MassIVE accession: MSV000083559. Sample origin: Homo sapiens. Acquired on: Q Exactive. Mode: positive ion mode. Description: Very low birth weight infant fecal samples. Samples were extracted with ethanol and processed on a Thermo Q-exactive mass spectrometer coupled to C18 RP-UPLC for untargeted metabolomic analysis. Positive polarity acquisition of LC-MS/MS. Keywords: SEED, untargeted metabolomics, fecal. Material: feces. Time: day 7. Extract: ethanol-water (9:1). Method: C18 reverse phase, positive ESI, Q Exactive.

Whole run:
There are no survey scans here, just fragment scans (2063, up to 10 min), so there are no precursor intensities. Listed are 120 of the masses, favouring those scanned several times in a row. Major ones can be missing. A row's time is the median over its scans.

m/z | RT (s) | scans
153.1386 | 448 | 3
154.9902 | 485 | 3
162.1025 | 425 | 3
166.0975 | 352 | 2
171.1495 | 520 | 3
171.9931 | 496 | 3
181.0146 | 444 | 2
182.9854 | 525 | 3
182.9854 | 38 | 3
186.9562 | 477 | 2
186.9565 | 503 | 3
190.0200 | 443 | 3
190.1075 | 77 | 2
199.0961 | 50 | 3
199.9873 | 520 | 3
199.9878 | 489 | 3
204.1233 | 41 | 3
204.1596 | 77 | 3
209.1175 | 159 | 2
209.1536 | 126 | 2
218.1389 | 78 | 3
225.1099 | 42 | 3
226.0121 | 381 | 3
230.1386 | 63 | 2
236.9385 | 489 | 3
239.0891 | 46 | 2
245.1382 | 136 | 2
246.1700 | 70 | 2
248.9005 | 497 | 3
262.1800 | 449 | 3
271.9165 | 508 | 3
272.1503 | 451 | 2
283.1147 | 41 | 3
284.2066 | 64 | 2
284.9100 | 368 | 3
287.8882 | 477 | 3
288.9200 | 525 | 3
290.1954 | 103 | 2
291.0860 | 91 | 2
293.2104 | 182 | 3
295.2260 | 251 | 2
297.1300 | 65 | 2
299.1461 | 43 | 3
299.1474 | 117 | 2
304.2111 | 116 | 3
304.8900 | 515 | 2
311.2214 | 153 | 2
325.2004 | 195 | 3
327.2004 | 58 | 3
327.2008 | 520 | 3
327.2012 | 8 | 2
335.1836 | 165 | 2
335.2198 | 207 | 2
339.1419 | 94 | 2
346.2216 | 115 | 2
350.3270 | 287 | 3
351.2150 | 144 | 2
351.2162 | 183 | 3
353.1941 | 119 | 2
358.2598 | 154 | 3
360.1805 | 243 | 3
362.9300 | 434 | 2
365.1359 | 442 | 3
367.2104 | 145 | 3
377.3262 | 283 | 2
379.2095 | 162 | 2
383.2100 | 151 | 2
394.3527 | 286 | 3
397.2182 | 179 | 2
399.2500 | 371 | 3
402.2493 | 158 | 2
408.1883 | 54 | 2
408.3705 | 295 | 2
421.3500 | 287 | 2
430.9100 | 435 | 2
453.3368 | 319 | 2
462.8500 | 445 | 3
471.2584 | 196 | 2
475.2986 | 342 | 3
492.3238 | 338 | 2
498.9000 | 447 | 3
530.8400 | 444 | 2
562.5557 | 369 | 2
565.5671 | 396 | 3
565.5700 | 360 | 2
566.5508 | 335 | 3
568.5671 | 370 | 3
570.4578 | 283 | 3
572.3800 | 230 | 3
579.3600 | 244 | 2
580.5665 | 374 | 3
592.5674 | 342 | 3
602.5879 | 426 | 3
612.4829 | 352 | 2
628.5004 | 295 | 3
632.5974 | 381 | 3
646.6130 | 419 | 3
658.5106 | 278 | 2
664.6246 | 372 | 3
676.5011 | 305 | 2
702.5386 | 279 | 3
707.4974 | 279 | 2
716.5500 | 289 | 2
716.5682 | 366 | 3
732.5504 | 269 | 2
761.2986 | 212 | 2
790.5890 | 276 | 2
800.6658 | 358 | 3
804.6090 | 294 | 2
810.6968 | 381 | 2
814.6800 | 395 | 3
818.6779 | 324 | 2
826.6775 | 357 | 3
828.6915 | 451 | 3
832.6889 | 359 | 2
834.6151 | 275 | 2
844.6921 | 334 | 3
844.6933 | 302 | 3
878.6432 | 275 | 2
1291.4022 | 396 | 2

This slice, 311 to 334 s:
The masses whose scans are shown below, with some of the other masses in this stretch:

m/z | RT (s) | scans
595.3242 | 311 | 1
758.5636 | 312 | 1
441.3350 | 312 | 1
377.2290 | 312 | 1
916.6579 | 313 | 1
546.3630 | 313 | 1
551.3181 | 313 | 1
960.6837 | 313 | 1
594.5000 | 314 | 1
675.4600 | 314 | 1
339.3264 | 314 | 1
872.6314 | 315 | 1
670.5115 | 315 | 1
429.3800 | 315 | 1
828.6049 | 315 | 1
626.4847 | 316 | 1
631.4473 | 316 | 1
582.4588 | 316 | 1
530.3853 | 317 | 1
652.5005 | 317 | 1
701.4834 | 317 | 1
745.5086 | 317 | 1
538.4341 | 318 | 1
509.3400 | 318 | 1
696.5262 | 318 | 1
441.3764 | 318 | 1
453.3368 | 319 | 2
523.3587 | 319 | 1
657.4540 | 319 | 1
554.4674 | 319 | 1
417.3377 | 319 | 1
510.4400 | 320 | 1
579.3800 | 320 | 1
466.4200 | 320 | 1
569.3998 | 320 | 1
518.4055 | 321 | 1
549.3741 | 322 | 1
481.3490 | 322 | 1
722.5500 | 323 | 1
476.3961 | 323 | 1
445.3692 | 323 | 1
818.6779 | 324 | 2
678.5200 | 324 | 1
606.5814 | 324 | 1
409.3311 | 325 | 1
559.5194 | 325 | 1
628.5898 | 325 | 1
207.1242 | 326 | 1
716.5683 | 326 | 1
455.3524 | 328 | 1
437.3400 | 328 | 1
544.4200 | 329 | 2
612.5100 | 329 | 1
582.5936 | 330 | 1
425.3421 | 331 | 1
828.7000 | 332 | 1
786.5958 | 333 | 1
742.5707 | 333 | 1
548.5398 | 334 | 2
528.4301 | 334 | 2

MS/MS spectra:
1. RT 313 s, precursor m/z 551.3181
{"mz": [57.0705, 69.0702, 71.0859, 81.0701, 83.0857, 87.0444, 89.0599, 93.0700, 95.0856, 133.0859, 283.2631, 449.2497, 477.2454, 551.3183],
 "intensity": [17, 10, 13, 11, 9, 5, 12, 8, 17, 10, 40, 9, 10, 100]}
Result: Ion C28H48NaO9+, likely [M+Na]+ of C28H48O9; structure open.
Assigned peaks:
57.0705 = C4H9+
69.0702 = C5H9+
71.0859 = C5H11+
81.0701 = C6H9+
83.0857 = C6H11+
87.0444 = C4H7O2+
89.0599 = C4H9O2+
93.0700 = C7H9+
95.0856 = C7H11+
133.0859 = C6H13O3+
283.2631 = C18H35O2+
449.2497 = C23H38NaO7+ (loss of C5H10O2)
477.2454 = C24H38NaO8+ (loss of C4H10O)
551.3183 = C28H48NaO9+ (precursor)

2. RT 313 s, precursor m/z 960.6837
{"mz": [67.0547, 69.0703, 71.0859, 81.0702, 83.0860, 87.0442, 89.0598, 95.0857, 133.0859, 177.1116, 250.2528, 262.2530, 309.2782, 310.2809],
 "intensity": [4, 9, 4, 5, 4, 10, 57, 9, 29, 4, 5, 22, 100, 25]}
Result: Fragments with one fitting formula: 95.0857 C7H11+, 89.0598 C4H9O2+, 87.0442 C4H7O2+, 69.0703 C5H9+. Commonly read as 89.0598 (polyethylene glycol unit), though other structures fit. No confident formula. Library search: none.

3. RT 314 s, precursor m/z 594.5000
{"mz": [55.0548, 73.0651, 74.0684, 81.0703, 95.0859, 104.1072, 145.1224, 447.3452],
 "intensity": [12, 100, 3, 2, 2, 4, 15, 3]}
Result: Fragments with one fitting formula: 73.0651 C4H9O+, 55.0548 C4H7+. Ranked ion formulas (unconfirmed): C38H64N3O2+, score 0.12. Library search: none.

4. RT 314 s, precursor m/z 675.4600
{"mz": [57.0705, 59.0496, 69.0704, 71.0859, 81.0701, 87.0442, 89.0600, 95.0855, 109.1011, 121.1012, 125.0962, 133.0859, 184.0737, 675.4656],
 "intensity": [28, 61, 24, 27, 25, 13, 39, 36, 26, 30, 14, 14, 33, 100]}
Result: Fragments with one fitting formula: 109.1011 C8H13+, 95.0855 C7H11+, 89.0600 C4H9O2+, 87.0442 C4H7O2+, 81.0701 C6H9+, 71.0859 C5H11+, 69.0704 C5H9+, 59.0496 C3H7O+, 57.0705 C4H9+. Commonly read as 89.0600 (polyethylene glycol unit), though other structures fit. Ranked ion formulas (unconfirmed): C36H68O9P+, score 0.37. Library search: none.

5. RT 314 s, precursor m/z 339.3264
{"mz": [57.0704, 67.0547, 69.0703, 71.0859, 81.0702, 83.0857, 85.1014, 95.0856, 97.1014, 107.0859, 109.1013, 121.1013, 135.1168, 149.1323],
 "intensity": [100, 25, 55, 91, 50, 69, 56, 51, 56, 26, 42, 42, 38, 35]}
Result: Ion C22H43O2+, likely [M+H-H2O]+ of C22H44O3; structure open. Likely class: Fatty Acyls.
Assigned peaks:
57.0704 = C4H9+
67.0547 = C5H7+
69.0703 = C5H9+
71.0859 = C5H11+
81.0702 = C6H9+
83.0857 = C6H11+
85.1014 = C6H13+
95.0856 = C7H11+
97.1014 = C7H13+
107.0859 = C8H11+
109.1013 = C8H13+
135.1168 = C10H15+
149.1323 = C11H17+

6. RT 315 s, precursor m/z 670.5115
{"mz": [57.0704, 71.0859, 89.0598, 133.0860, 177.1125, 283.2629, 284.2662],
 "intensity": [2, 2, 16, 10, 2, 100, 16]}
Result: Likely CCCCCCCCCCCCCCCC(=O)OCCOCCOCCOCCOCCOCCOCCOCCOCCO or a close isomer (C34H68O11, [M+NH4]+).
Assigned peaks:
89.0598 = C4H9O2+
133.0860 = C6H13O3+
283.2629 = C18H35O2+

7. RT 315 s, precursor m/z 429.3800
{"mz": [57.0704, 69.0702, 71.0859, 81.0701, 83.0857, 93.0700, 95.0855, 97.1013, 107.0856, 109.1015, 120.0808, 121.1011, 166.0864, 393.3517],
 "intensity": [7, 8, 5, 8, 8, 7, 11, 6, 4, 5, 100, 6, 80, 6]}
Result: Fragments with one fitting formula: 120.0808 C8H10N+, 109.1015 C8H13+, 97.1013 C7H13+, 95.0855 C7H11+, 93.0700 C7H9+, 83.0857 C6H11+, 81.0701 C6H9+, 69.0702 C5H9+, 57.0704 C4H9+. Commonly read as 120.0808 (phenylalanine immonium), though other structures fit. Ranked ion formulas (unconfirmed): C23H49N4O3+, score 0.14. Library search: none.

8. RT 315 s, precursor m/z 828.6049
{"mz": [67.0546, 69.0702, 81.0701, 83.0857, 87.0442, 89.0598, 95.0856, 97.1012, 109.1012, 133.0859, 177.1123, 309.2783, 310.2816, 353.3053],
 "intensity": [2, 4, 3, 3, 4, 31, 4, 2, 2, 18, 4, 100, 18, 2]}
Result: [M+NH4]+ of C42H82O14; a weak lead is CCCCCCCCC=CCCCCCCCC(=O)OCCOCCOCCOCCOCCOCCOCCOCCOCCOCCOCCOCCO or something close to it.
Assigned peaks:
69.0702 = C5H9+
89.0598 = C4H9O2+
133.0859 = C6H13O3+
177.1123 = C8H17O4+
309.2783 = C20H37O2+

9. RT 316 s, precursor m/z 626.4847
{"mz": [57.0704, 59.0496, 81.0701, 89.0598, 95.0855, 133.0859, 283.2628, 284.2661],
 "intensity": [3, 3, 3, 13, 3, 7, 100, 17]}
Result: Likely CCCCCCCCCCCCCCCC(=O)OCCOCCOCCOCCOCCOCCOCCOCCO or a close isomer (C32H64O10, [M+NH4]+).
Assigned peaks:
89.0598 = C4H9O2+
133.0859 = C6H13O3+
283.2628 = C18H35O2+

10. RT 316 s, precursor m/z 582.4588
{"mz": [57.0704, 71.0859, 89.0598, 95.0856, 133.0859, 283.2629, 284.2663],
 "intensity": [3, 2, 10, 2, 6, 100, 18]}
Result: Likely CCCCCCCCCCCCCCCC(=O)OCCOCCOCCOCCOCCOCCOCCO or a close isomer (C30H60O9, [M+NH4]+).
Assigned peaks:
89.0598 = C4H9O2+
133.0859 = C6H13O3+
283.2629 = C18H35O2+

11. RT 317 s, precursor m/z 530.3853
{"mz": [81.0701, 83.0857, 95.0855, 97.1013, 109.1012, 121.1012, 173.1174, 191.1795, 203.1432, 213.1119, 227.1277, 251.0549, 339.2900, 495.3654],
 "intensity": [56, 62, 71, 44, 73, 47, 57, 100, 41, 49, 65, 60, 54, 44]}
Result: Ion C32H52NO5+, likely [M+NH4]+ of C32H48O5; structure open. This scan alone may not settle the call.
Assigned peaks:
81.0701 = C6H9+
83.0857 = C6H11+
95.0855 = C7H11+
97.1013 = C7H13+
109.1012 = C8H13+
173.1174 = C9H17O3+
191.1795 = C14H23+
203.1432 = C14H19O+
213.1119 = C11H17O4+
227.1277 = C12H19O4+
339.2900 = C21H39O3+ (loss of C11H13NO2)

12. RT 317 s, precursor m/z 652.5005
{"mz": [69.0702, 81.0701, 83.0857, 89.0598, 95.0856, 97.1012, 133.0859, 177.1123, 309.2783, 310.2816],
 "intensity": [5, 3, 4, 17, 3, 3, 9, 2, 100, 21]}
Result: [M+NH4]+ of C34H66O10; a weak lead is CCCCCCCCC=CCCCCCCCC(=O)OCCOCCOCCOCCOCCOCCOCCOCCO or something close to it. Likely class: Fatty Acyls.
Assigned peaks:
69.0702 = C5H9+
309.2783 = C20H37O2+

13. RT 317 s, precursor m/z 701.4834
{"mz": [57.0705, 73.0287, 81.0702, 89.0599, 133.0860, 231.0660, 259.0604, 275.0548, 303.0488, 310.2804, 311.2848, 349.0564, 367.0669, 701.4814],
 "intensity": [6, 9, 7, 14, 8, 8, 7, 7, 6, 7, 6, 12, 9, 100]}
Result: Ion formula probably C36H70NaO11+. This ion alone may not settle the call.
Assigned peaks:
57.0705 = C4H9+
73.0287 = C3H5O2+
81.0702 = C6H9+
89.0599 = C4H9O2+
133.0860 = C6H13O3+
231.0660 = C13H11O4+
701.4814 = C36H70NaO11+ (precursor)

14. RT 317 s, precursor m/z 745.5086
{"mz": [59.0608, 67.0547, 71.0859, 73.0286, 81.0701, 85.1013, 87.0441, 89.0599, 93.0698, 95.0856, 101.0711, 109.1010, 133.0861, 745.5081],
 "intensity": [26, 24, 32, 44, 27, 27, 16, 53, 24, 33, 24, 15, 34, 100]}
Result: Ion C38H74NaO12+, likely [M+Na]+ of C38H74O12; structure open. This ion alone may not settle the call.
Assigned peaks:
67.0547 = C5H7+
71.0859 = C5H11+
73.0286 = C3H5O2+
81.0701 = C6H9+
85.1013 = C6H13+
87.0441 = C4H7O2+
89.0599 = C4H9O2+
93.0698 = C7H9+
95.0856 = C7H11+
109.1010 = C8H13+
133.0861 = C6H13O3+
745.5081 = C38H74NaO12+ (precursor)

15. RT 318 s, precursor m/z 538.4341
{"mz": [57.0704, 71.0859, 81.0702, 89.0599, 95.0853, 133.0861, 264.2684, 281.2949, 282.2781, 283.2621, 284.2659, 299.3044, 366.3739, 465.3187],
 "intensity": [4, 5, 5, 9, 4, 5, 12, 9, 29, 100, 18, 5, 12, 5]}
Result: Ion formula probably C28H60NO8+.
Assigned peaks:
71.0859 = C5H11+
81.0702 = C6H9+
95.0853 = C7H11+
264.2684 = C18H34N+
282.2781 = C18H36NO+
283.2621 = C18H35O2+

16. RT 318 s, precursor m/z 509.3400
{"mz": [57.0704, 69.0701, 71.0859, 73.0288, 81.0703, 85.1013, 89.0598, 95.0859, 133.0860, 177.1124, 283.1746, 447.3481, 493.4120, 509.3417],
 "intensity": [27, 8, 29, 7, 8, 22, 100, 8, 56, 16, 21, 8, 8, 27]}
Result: Fragments with one fitting formula: 95.0859 C7H11+, 89.0598 C4H9O2+, 85.1013 C6H13+, 81.0703 C6H9+, 73.0288 C3H5O2+, 71.0859 C5H11+, 69.0701 C5H9+, 57.0704 C4H9+. Commonly read as 89.0598 (polyethylene glycol unit), though other structures fit. No confident formula. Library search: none.

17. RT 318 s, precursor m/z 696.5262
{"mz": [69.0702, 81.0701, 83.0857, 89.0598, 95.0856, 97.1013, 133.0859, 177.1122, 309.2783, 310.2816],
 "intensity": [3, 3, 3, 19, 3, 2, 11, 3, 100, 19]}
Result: [M+NH4]+ of C36H70O11; a weak lead is CCCCCCCCC=CCCCCCCCC(=O)OCCOCCOCCOCCOCCOCCOCCOCCOCCO or something close to it. Likely class: Fatty Acyls.
Assigned peaks:
89.0598 = C4H9O2+
133.0859 = C6H13O3+
309.2783 = C20H37O2+

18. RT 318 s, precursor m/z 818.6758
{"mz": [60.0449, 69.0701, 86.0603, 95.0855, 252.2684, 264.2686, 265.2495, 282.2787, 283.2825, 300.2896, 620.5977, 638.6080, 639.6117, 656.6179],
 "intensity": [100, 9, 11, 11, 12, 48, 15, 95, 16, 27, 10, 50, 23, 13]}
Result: Ion C46H92NO10+, likely [M+H]+ of C46H91NO10; structure open. Likely class: Sphingolipids.
Assigned peaks:
60.0449 = C2H6NO+
69.0701 = C5H9+
86.0603 = C4H8NO+
95.0855 = C7H11+
252.2684 = C17H34N+
264.2686 = C18H34N+
282.2787 = C18H36NO+
300.2896 = C18H38NO2+
620.5977 = C40H78NO3+ (loss of C6H14O7)
638.6080 = C40H80NO4+ (loss of C6H12O6)
656.6179 = C40H82NO5+ (loss of C6H10O5)

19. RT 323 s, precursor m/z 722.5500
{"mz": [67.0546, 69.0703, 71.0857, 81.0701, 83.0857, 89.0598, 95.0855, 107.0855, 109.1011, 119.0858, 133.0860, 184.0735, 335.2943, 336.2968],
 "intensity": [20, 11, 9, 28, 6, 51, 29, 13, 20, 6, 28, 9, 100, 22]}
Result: Fragments with one fitting formula: 119.0858 C9H11+, 109.1011 C8H13+, 107.0855 C8H11+, 95.0855 C7H11+, 89.0598 C4H9O2+, 83.0857 C6H11+, 81.0701 C6H9+, 71.0857 C5H11+, 69.0703 C5H9+, 67.0546 C5H7+. Commonly read as 89.0598 (polyethylene glycol unit), though other structures fit. No confident formula. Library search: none.

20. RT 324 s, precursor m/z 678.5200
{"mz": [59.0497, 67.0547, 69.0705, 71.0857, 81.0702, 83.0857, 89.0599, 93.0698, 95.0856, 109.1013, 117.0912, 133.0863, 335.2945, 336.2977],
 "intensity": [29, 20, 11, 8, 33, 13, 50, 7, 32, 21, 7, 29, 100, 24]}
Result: Fragments with one fitting formula: 133.0863 C6H13O3+, 109.1013 C8H13+, 95.0856 C7H11+, 93.0698 C7H9+, 89.0599 C4H9O2+, 83.0857 C6H11+, 81.0702 C6H9+, 71.0857 C5H11+, 69.0705 C5H9+, 67.0547 C5H7+, 59.0497 C3H7O+. Commonly read as 133.0863 (polyethylene glycol unit), 89.0599 (polyethylene glycol unit), though other structures fit. No confident formula. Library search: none.

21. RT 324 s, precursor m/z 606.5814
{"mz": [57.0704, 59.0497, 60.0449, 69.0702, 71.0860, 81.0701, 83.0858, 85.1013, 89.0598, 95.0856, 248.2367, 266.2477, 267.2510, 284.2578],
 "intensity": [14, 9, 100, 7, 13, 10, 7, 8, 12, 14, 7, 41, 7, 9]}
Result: Ranked ion formulas (unconfirmed): C39H76NO3+, score 0.80. If C39H76NO3+: fragments: 284.2578 C17H34NO2+, 266.2477 C17H32NO+, 248.2367 C17H30N+, 95.0856 C7H11+, 85.1013 C6H13+, 83.0858 C6H11+, 81.0701 C6H9+, 71.0860 C5H11+, 69.0702 C5H9+, 60.0449 C2H6NO+, 59.0497 C3H7O+, 57.0704 C4H9+. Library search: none.

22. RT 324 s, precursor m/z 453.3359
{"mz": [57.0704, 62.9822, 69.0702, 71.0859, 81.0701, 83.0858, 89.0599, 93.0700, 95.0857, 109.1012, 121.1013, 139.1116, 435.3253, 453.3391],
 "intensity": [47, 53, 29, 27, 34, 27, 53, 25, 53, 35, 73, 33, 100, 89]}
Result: Composition C30H45O3+; not identified further.
Assigned peaks:
57.0704 = C4H9+
69.0702 = C5H9+
71.0859 = C5H11+
81.0701 = C6H9+
83.0858 = C6H11+
93.0700 = C7H9+
95.0857 = C7H11+
109.1012 = C8H13+
139.1116 = C9H15O+
435.3253 = C30H43O2+ (loss of H2O)
453.3391 = C30H45O3+ (precursor)

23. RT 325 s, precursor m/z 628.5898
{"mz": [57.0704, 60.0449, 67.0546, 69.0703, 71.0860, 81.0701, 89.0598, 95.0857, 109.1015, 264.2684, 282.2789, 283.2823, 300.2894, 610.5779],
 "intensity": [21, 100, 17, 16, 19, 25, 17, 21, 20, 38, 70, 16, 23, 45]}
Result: Composition C38H78NO5+; not identified further. Likely class: Sphingolipids.
Assigned peaks:
57.0704 = C4H9+
60.0449 = C2H6NO+
67.0546 = C5H7+
69.0703 = C5H9+
71.0860 = C5H11+
81.0701 = C6H9+
95.0857 = C7H11+
109.1015 = C8H13+
264.2684 = C18H34N+
282.2789 = C18H36NO+
300.2894 = C18H38NO2+
610.5779 = C38H76NO4+ (loss of H2O)

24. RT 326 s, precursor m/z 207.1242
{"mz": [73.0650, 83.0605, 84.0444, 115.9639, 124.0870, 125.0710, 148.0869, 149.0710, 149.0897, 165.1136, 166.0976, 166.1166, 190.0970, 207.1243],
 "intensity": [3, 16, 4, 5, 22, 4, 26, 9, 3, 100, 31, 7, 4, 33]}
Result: Composition C10H15N4O+; not identified further.
Assigned peaks:
83.0605 = C4H7N2+ (loss of C6H8N2O)
84.0444 = C4H6NO+ (loss of C6H9N3)
124.0870 = C6H10N3+ (loss of C4H5NO)
125.0710 = C6H9N2O+ (loss of C4H6N2)
148.0869 = C8H10N3+ (loss of C2H5NO)
149.0710 = C8H9N2O+ (loss of C2H6N2)
165.1136 = C8H13N4+ (loss of C2H2O)
166.0976 = C8H12N3O+ (loss of C2H3N)
207.1243 = C10H15N4O+ (precursor)

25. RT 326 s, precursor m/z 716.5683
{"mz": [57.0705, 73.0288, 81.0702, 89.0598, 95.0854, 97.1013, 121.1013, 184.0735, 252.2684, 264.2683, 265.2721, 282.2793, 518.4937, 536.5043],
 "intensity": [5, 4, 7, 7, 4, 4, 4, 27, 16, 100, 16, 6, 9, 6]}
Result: Probably HexCer 34:1;O3, C40H77NO9, as [M+H]+.
Assigned peaks:
57.0705 = C4H9+
73.0288 = C3H5O2+
81.0702 = C6H9+
95.0854 = C7H11+
97.1013 = C7H13+
252.2684 = C17H34N+
264.2683 = C18H34N+
282.2793 = C18H36NO+
518.4937 = C34H64NO2+ (loss of C6H14O7)
536.5043 = C34H66NO3+ (loss of C6H12O6)

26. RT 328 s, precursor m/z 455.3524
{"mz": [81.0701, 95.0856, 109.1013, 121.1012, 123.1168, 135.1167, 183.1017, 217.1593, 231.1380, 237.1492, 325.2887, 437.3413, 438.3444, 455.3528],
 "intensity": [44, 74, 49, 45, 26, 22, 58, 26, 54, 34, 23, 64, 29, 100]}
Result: Ion C30H47O3+, likely [M+H]+ of C30H46O3; structure open. Likely class: Prenol lipids.
Assigned peaks:
81.0701 = C6H9+
95.0856 = C7H11+
109.1013 = C8H13+
123.1168 = C9H15+
135.1167 = C10H15+
183.1017 = C10H15O3+
217.1593 = C15H21O+
231.1380 = C15H19O2+
237.1492 = C14H21O3+
325.2887 = C24H37+ (loss of C6H10O3)
437.3413 = C30H45O2+ (loss of H2O)
455.3528 = C30H47O3+ (precursor)

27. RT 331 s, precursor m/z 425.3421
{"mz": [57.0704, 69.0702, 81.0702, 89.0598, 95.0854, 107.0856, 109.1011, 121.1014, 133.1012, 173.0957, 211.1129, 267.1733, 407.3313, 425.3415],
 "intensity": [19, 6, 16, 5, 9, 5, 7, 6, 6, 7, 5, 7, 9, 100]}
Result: Ion formula probably C29H45O2+.
Assigned peaks:
57.0704 = C4H9+
69.0702 = C5H9+
81.0702 = C6H9+
95.0854 = C7H11+
107.0856 = C8H11+
109.1011 = C8H13+
133.1012 = C10H13+
173.0957 = C12H13O+
211.1129 = C15H15O+
267.1733 = C19H23O+ (loss of C10H22O)
407.3313 = C29H43O+ (loss of H2O)
425.3415 = C29H45O2+ (precursor)

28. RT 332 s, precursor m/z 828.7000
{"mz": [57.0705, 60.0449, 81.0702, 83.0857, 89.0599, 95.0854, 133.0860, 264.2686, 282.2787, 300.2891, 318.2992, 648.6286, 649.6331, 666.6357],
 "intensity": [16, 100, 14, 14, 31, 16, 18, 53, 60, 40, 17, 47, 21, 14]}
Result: Fragments with one fitting formula: 95.0854 C7H11+, 89.0599 C4H9O2+, 83.0857 C6H11+, 81.0702 C6H9+, 60.0449 C2H6NO+, 57.0705 C4H9+. Commonly read as 89.0599 (polyethylene glycol unit), though other structures fit. No confident formula. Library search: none.

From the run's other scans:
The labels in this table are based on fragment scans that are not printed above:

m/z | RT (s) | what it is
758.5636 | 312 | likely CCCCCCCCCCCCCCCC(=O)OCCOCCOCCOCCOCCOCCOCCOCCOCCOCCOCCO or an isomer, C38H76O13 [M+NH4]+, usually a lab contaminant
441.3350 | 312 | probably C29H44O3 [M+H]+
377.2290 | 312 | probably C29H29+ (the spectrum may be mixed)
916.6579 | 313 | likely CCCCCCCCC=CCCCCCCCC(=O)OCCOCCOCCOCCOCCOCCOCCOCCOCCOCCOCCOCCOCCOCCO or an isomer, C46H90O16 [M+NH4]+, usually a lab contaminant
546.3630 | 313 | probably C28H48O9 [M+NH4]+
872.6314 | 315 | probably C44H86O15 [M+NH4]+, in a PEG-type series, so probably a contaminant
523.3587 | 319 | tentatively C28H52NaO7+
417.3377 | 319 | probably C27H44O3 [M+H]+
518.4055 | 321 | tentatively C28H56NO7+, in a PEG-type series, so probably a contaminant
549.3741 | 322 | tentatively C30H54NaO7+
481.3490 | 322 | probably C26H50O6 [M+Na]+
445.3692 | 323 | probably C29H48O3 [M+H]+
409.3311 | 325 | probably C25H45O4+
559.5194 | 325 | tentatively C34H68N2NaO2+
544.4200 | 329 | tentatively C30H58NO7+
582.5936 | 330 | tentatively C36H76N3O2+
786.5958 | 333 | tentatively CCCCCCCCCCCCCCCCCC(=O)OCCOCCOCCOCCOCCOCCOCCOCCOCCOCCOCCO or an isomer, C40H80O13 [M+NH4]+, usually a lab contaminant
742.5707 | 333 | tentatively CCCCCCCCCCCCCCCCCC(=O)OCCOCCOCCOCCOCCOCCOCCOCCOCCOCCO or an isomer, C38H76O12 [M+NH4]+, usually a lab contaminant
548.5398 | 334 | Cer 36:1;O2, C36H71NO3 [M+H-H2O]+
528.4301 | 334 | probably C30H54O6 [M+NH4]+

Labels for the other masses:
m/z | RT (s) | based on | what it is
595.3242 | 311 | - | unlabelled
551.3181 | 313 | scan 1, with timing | probably C28H48O9 [M+Na]+, though it may just be [M+K]+ of the molecule that gives 530.3853 (C32H48O5)
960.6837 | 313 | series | likely a PEG-type polymer or detergent, in a series 44.026 Da apart in neutral mass
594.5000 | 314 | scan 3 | unlabelled
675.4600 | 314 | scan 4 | unlabelled
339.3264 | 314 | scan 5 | probably C22H44O3 [M+H-H2O]+
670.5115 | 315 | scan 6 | likely CCCCCCCCCCCCCCCC(=O)OCCOCCOCCOCCOCCOCCOCCOCCOCCO or an isomer, C34H68O11 [M+NH4]+, usually a lab contaminant
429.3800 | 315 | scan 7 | unlabelled
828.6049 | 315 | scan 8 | tentatively CCCCCCCCC=CCCCCCCCC(=O)OCCOCCOCCOCCOCCOCCOCCOCCOCCOCCOCCOCCO or an isomer, C42H82O14 [M+NH4]+, usually a lab contaminant
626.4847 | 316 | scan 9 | likely CCCCCCCCCCCCCCCC(=O)OCCOCCOCCOCCOCCOCCOCCOCCO or an isomer, C32H64O10 [M+NH4]+, usually a lab contaminant
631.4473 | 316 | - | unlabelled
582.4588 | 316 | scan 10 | likely CCCCCCCCCCCCCCCC(=O)OCCOCCOCCOCCOCCOCCOCCO or an isomer, C30H60O9 [M+NH4]+, usually a lab contaminant
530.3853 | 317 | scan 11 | probably C32H48O5 [M+NH4]+
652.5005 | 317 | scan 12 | tentatively CCCCCCCCC=CCCCCCCCC(=O)OCCOCCOCCOCCOCCOCCOCCOCCO or an isomer, C34H66O10 [M+NH4]+, usually a lab contaminant
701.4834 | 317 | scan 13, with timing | probably [M+Na]+ of the molecule that gives 696.5262 (C36H70O11), usually a lab contaminant
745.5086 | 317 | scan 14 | probably C38H74O12 [M+Na]+
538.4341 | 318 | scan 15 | tentatively C28H60NO8+, in a PEG-type series, so probably a contaminant
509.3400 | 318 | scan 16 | unlabelled
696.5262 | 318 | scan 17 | tentatively CCCCCCCCC=CCCCCCCCC(=O)OCCOCCOCCOCCOCCOCCOCCOCCOCCO or an isomer, C36H70O11 [M+NH4]+, usually a lab contaminant
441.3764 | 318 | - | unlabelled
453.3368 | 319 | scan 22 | C30H45O3+
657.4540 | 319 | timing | probably [M+Na]+ of the molecule that gives 652.5005 (C34H66O10), usually a lab contaminant
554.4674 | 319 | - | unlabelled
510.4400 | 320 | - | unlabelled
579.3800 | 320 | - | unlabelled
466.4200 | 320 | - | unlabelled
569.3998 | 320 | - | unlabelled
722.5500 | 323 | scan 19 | unlabelled
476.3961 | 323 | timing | probably [M+NH4]+ of the molecule that gives 481.3490 (C26H50O6)
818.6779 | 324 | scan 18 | probably C46H91NO10 [M+H]+
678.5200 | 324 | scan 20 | unlabelled
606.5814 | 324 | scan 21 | unlabelled
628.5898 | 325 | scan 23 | C38H78NO5+
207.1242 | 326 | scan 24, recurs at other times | C10H15N4O+ (perhaps background, or a peak's tail)
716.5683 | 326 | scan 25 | likely HexCer 34:1;O3, C40H77NO9 [M+H]+
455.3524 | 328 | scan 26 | probably C30H46O3 [M+H]+
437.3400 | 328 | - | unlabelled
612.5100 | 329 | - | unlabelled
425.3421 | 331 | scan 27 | tentatively C29H45O2+
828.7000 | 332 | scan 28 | unlabelled

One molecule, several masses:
- At 317 s, 2 masses probably come from one molecule, tentatively CCCCCCCCC=CCCCCCCCC(=O)OCCOCCOCCOCCOCCOCCOCCOCCO or an isomer (C34H66O10), usually a lab contaminant: 652.5005 [M+NH4]+ and 657.4540 [M+Na]+.
- At 318 s, 2 masses probably come from one molecule, tentatively CCCCCCCCC=CCCCCCCCC(=O)OCCOCCOCCOCCOCCOCCOCCOCCOCCO or an isomer (C36H70O11), usually a lab contaminant: 696.5262 [M+NH4]+ and 701.4834 [M+Na]+.
- At 322 s, 2 masses probably come from one molecule, C26H50O6: 481.3490 [M+Na]+ and 476.3961 [M+NH4]+.